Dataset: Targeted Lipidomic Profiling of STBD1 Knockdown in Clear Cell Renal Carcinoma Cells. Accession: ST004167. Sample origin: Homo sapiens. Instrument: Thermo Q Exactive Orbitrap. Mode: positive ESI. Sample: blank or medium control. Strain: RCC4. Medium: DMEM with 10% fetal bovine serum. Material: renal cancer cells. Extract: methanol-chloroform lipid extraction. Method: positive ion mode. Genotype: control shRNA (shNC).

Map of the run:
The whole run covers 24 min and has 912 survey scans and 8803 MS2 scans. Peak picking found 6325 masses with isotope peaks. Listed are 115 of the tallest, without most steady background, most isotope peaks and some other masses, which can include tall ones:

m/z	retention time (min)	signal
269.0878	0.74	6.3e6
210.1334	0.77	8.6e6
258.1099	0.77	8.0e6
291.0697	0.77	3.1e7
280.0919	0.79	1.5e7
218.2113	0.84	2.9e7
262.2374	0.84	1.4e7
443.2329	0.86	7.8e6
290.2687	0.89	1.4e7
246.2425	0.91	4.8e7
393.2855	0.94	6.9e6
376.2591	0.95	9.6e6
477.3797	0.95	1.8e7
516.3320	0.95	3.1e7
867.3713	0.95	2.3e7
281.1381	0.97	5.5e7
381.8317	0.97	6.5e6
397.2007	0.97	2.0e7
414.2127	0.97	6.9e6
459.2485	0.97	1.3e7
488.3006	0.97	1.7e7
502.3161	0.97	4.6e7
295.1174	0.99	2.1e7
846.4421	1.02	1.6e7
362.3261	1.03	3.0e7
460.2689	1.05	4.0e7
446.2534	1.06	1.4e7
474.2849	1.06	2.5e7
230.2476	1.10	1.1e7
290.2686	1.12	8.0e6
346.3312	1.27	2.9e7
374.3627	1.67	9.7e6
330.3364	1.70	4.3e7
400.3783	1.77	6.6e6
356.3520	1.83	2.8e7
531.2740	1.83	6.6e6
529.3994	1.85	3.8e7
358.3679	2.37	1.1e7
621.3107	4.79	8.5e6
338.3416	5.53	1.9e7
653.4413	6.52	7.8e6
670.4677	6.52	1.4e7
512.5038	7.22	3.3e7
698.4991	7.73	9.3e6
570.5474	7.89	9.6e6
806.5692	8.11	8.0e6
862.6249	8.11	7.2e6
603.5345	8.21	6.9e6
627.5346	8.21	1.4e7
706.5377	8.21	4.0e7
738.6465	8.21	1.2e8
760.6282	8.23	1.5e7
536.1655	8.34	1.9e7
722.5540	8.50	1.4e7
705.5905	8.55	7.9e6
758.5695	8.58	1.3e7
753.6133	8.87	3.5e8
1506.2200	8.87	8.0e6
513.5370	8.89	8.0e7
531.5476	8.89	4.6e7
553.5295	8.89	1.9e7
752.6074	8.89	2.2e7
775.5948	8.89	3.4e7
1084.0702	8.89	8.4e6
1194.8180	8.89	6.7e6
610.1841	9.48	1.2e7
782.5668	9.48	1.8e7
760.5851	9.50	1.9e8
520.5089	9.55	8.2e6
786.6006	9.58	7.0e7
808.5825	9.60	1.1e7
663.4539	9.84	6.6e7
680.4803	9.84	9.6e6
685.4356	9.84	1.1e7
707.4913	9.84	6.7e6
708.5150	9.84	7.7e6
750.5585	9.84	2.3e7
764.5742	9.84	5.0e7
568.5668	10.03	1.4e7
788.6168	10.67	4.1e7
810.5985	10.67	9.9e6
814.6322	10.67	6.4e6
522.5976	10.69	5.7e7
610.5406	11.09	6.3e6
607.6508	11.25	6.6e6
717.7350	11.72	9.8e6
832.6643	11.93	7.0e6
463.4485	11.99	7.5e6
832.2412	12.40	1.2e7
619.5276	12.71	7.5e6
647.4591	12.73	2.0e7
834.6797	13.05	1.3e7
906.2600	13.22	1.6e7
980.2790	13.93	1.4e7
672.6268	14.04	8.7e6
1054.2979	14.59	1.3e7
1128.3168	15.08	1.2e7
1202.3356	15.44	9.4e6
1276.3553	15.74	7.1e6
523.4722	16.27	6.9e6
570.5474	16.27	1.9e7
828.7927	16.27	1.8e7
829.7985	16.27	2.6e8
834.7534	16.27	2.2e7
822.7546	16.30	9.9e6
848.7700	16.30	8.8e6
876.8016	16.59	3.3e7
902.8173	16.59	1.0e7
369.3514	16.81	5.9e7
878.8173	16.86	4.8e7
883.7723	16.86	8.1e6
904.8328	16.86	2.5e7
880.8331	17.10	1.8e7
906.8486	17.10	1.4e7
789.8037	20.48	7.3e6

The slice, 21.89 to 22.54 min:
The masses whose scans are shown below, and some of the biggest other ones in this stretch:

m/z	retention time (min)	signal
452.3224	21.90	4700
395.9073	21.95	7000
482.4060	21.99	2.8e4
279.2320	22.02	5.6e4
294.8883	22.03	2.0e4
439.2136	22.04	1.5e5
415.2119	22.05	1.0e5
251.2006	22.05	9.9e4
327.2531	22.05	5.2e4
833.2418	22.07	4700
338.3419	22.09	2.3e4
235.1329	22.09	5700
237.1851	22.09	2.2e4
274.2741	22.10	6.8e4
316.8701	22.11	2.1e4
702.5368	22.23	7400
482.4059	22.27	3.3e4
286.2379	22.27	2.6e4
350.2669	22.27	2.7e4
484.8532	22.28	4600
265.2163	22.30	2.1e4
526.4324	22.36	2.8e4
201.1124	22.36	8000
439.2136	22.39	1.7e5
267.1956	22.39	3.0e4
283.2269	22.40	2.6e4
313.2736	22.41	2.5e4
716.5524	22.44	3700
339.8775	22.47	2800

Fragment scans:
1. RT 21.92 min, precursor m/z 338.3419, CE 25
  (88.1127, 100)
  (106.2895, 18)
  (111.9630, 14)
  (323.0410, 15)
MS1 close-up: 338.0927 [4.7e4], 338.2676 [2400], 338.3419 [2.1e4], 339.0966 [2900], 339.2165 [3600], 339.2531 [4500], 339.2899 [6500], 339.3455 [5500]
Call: Best ion formula, uncertain: C22H44NO+. (p = 0.88) The spectrum may be mixed.
Structure candidates for C22H43NO [M+H]+, most likely first:
- N-pentylheptadec-9-enamide, CCCCCCCC=CCCCCCCCC(=O)NCCCCC 35%
- something else 65%
Annotated peaks:
- 88.1127 C5H14N+

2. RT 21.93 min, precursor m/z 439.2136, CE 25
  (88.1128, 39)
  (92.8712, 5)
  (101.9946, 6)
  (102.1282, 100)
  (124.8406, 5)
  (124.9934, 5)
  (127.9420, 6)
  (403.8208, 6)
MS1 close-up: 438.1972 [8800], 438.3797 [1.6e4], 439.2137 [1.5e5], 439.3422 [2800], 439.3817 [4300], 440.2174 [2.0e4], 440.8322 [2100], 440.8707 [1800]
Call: By mass alone: 102.1282 C6H16N+, 88.1128 C5H14N+.

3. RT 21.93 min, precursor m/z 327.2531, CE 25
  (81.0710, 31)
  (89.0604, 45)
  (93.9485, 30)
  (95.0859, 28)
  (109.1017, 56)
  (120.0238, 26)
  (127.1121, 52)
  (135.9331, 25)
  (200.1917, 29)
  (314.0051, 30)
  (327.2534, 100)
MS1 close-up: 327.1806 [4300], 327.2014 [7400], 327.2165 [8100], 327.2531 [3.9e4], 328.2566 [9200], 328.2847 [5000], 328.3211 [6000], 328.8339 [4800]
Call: Ion formula C19H35O4+; adduct and structure open. (p = 1.00).
Annotated peaks:
- 81.0710 C6H9+
- 95.0859 C7H11+
- 109.1017 C8H13+
- 127.1121 C8H15O+
- 327.2534 precursor

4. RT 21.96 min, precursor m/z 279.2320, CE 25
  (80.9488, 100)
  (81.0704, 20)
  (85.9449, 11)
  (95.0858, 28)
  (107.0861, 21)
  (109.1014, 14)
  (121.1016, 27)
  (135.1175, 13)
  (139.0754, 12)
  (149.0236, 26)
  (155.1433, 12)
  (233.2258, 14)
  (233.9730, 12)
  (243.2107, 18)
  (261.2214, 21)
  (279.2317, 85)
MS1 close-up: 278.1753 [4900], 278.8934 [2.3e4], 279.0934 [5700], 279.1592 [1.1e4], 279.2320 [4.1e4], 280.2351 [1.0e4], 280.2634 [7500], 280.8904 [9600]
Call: Ion formula C18H31O2+; adduct and structure open. The spectrum may be mixed.

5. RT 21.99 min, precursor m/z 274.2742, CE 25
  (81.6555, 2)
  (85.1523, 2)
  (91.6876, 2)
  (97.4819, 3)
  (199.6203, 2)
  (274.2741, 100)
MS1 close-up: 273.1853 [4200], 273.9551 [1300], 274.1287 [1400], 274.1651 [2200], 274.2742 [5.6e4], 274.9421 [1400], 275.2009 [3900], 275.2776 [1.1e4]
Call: Best ion formula, uncertain: C16H36NO2+. This scan alone may not settle the call.

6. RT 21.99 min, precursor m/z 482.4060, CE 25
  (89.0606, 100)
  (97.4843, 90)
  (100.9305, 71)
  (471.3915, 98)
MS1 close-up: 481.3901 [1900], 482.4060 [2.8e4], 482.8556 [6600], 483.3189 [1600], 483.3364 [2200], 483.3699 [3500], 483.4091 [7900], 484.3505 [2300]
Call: Ion formula C25H56NO7+; adduct and structure open. This scan alone may not settle the call. Some main peaks are unassigned, so the spectrum may be mixed.

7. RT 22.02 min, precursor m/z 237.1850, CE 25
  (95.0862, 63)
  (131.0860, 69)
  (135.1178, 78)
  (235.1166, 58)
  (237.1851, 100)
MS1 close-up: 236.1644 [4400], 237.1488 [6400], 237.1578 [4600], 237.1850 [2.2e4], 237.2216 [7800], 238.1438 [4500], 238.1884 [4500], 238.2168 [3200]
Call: Ion formula C15H25O2+; adduct and structure open. (p = 0.98).
Structure candidates for C15H24O2 [M+H]+, most likely first:
- C=C(C)C1CC=C(C)C(OC(=O)CC(C)C)C1 15%
- 4-(1-adamantyl)-2-methylbutanoic acid, CC(CCC12CC3CC(CC(C3)C1)C2)C(=O)O 3%
- something else 82%
Annotated peaks:
- 95.0862 C7H11+ (loss of C8H14O2)
- 135.1178 C10H15+ (loss of C5H10O2)
- 237.1851 precursor

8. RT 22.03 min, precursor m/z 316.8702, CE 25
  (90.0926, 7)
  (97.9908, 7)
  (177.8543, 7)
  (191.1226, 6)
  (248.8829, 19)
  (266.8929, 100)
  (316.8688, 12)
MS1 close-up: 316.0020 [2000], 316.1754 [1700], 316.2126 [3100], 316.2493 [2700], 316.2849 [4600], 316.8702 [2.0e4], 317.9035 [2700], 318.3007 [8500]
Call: Reads as inorganic or metal-containing ion. (p = 0.65)

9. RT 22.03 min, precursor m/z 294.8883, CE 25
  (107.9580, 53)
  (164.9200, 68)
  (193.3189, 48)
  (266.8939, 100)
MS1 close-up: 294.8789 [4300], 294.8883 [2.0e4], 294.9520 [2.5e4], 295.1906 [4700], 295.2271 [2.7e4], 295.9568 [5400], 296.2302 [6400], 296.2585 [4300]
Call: Best ion formula, uncertain: C10H3Cl4O2+. Some main peaks are unassigned, so the spectrum may be mixed. The spectrum may be mixed.

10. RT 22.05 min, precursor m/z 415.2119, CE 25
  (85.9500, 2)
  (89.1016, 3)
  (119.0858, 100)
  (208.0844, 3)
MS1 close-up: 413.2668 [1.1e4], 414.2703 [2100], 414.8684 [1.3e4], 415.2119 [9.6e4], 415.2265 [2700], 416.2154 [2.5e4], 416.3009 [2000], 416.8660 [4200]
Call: Best ion formula, uncertain: C24H31O6+. (p = 0.77).
Annotated peaks:
- 119.0858 C9H11+

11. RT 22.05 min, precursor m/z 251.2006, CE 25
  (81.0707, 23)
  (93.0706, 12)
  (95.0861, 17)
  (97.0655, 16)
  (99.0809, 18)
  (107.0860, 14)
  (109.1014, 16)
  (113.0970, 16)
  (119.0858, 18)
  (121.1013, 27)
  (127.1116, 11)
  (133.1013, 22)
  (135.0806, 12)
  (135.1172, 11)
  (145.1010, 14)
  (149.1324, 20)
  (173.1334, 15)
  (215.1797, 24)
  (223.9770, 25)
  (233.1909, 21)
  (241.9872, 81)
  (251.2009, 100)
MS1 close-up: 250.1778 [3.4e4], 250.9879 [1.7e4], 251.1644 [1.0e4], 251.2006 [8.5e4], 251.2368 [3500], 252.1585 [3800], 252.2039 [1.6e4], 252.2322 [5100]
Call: Ion formula C16H27O2+; adduct and structure open. (p = 0.91).
Annotated peaks:
- 81.0707 C6H9+ (loss of C10H18O2)
- 93.0706 C7H9+ (loss of C9H18O2)
- 95.0861 C7H11+ (loss of C9H16O2)
- 97.0655 C6H9O+ (loss of C10H18O)
- 99.0809 C6H11O+ (loss of C10H16O)
- 107.0860 C8H11+ (loss of C8H16O2)
- 109.1014 C8H13+ (loss of C8H14O2)
- 113.0970 C7H13O+ (loss of C9H14O)
- 119.0858 C9H11+ (loss of C7H16O2)
- 121.1013 C9H13+ (loss of C7H14O2)
- 127.1116 C8H15O+ (loss of C8H12O)
- 133.1013 C10H13+ (loss of C6H14O2)
- 135.0806 C9H11O+ (loss of C7H16O)
- 135.1172 C10H15+ (loss of C6H12O2)
- 149.1324 C11H17+ (loss of C5H10O2)
- 173.1334 C13H17+
- 215.1797 C16H23+ (loss of 2 H2O)
- 233.1909 C16H25O+ (loss of H2O)
- 251.2009 precursor

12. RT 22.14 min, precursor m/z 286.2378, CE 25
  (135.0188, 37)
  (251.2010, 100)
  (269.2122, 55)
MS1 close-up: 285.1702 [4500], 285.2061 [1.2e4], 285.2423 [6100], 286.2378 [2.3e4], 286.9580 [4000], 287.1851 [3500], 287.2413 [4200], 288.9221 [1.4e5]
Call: Ion formula C16H32NO3+; adduct and structure open. (p = 0.96).
Structure candidates for C16H28O3 [M+NH4]+, most likely first:
- 3-oxo-2-pentyl-cyclopentanehexanoic acid, CCCCCC1C(=O)CCC1CCCCCC(=O)O 24%
- Pseudopyronine A, CCCCCCC1=C(O)CC(CCCCC)OC1=O 3%
- something else 73%
Annotated peaks:
- 251.2010 C16H27O2+ (loss of H2O + NH3)
- 269.2122 C16H29O3+ (loss of NH3)

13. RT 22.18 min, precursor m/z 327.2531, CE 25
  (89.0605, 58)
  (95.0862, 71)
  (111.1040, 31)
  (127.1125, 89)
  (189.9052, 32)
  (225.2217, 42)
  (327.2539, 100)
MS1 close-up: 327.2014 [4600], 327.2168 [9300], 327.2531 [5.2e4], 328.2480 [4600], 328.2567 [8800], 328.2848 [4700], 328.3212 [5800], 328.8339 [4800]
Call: Best ion formula, uncertain: C19H35O4+. (p = 0.73).
Annotated peaks:
- 95.0862 C7H11+
- 127.1125 C8H15O+
- 225.2217 C15H29O+ (loss of C4H6O3)
- 327.2539 precursor

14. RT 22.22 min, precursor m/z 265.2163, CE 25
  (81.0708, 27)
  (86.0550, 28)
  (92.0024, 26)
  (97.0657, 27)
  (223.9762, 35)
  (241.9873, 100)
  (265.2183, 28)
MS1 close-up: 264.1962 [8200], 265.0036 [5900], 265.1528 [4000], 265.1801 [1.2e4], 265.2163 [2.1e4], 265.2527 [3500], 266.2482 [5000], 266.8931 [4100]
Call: Ion formula C17H29O2+; adduct and structure open. Another ion of the same compound would help confirm this. The spectrum may be mixed.

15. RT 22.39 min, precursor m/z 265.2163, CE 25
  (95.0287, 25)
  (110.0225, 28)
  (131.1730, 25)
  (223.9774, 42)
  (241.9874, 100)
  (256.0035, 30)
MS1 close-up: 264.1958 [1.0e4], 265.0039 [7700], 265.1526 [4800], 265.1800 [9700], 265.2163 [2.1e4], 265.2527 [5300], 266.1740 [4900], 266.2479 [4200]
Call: Best ion formula, uncertain: C17H29O2+. Another ion of the same compound would help confirm this. Some main peaks are unassigned, so the spectrum may be mixed. The spectrum may be mixed.

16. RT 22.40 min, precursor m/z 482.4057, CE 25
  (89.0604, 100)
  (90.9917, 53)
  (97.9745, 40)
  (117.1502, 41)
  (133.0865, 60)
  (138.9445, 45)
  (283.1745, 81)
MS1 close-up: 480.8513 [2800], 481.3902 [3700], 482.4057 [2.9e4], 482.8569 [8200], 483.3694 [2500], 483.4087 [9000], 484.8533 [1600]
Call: Ion formula C25H56NO7+; adduct and structure open. This scan alone may not settle the call.

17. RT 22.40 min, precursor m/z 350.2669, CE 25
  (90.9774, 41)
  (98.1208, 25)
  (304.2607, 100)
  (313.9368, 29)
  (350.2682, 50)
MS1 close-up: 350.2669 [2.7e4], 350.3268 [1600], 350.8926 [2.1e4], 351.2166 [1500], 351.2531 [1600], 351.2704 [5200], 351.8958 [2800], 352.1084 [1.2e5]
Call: Ion formula C19H37NNaO3+; adduct and structure open. This scan alone may not settle the call.

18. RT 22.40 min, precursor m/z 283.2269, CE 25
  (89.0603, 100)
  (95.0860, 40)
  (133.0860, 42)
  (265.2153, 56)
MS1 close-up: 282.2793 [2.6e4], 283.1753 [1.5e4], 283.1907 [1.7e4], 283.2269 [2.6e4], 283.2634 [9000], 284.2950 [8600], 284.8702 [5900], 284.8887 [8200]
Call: Likely formula C17H30O3 ([M+H]+, ion C17H31O3+). (p = 0.78) The spectrum may be mixed.
Annotated peaks:
- 95.0860 C7H11+ (loss of C10H20O3)

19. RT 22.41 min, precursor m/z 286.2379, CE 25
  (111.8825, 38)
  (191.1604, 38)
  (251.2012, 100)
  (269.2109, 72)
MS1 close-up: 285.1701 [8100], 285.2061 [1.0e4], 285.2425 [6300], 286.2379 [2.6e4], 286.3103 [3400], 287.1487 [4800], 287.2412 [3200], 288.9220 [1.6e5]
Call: Ion formula C16H32NO3+; adduct and structure open. This scan alone may not settle the call.

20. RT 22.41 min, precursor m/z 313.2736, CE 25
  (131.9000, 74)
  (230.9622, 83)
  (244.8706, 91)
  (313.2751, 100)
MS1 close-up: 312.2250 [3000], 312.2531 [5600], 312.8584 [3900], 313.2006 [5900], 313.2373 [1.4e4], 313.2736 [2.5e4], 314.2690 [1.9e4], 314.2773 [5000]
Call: Ion formula C19H37O3+; adduct and structure open. This scan alone may not settle the call. Some main peaks are unassigned, so the spectrum may be mixed. The spectrum may be mixed.

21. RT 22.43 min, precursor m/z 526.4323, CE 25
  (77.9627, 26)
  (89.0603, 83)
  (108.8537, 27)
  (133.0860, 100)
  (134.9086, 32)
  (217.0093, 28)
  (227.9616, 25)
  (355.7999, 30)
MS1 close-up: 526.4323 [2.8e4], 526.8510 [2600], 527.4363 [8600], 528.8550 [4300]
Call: Best ion formula, uncertain: C27H60NO8+. This scan alone may not settle the call. (p = 0.70).
Structure candidates for C27H56O8 [M+NH4]+, most likely first:
- CCCCCCCCCCCCCOCCOCCOCCOCCOCCOCCOCCO 14%
- something else 86%

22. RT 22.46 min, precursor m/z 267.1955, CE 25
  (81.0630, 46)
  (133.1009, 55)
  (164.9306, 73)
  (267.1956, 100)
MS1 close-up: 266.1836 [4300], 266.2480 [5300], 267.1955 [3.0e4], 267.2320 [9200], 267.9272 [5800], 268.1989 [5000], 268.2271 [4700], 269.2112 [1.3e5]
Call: Ion formula C16H27O3+; adduct and structure open. This scan alone may not settle the call.

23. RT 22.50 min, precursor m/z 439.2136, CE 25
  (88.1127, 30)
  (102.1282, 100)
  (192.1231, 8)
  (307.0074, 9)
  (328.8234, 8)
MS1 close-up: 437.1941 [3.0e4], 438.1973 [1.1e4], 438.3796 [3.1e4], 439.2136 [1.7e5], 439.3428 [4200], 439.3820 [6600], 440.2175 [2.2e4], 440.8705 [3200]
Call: By mass alone: 102.1282 C6H16N+, 88.1127 C5H14N+.

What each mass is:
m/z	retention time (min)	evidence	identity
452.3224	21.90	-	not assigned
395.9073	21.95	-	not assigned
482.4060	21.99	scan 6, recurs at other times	probably C25H56NO7+ (the spectrum may be mixed) (perhaps background, or a peak's tail)
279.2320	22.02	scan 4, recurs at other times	probably C18H31O2+ (the spectrum may be mixed) (perhaps background, or a peak's tail)
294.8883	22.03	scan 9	tentatively C10H3Cl4O2+ (the spectrum may be mixed)
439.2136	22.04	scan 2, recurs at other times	not assigned (perhaps background, or a peak's tail)
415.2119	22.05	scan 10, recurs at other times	tentatively C24H31O6+ (perhaps background, or a peak's tail)
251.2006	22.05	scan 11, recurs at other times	C16H27O2+ (perhaps background, or a peak's tail)
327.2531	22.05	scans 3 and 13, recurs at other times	C19H35O4+ (perhaps background, or a peak's tail)
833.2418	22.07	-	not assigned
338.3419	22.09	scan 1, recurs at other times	tentatively C22H44NO+ (the spectrum may be mixed) (perhaps background, or a peak's tail)
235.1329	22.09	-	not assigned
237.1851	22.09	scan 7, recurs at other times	C15H25O2+ (perhaps background, or a peak's tail)
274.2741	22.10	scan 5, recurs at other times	tentatively C16H36NO2+ (perhaps background, or a peak's tail)
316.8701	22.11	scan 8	probably an inorganic or metal-containing ion
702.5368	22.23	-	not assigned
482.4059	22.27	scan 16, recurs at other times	probably C25H56NO7+ (perhaps background, or a peak's tail)
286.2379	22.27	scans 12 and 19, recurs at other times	C16H32NO3+ (perhaps background, or a peak's tail)
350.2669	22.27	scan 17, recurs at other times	probably C19H37NNaO3+ (perhaps background, or a peak's tail)
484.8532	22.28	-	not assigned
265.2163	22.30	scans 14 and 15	probably C17H29O2+ (the spectrum may be mixed)
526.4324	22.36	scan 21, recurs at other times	tentatively C27H60NO8+ (perhaps background, or a peak's tail)
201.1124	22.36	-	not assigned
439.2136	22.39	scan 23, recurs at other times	not assigned (perhaps background, or a peak's tail)
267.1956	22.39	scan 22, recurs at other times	probably C16H27O3+ (perhaps background, or a peak's tail)
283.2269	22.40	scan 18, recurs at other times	probably C17H30O3 [M+H]+ (the spectrum may be mixed) (perhaps background, or a peak's tail)
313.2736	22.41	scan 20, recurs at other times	probably C19H37O3+ (the spectrum may be mixed) (perhaps background, or a peak's tail)
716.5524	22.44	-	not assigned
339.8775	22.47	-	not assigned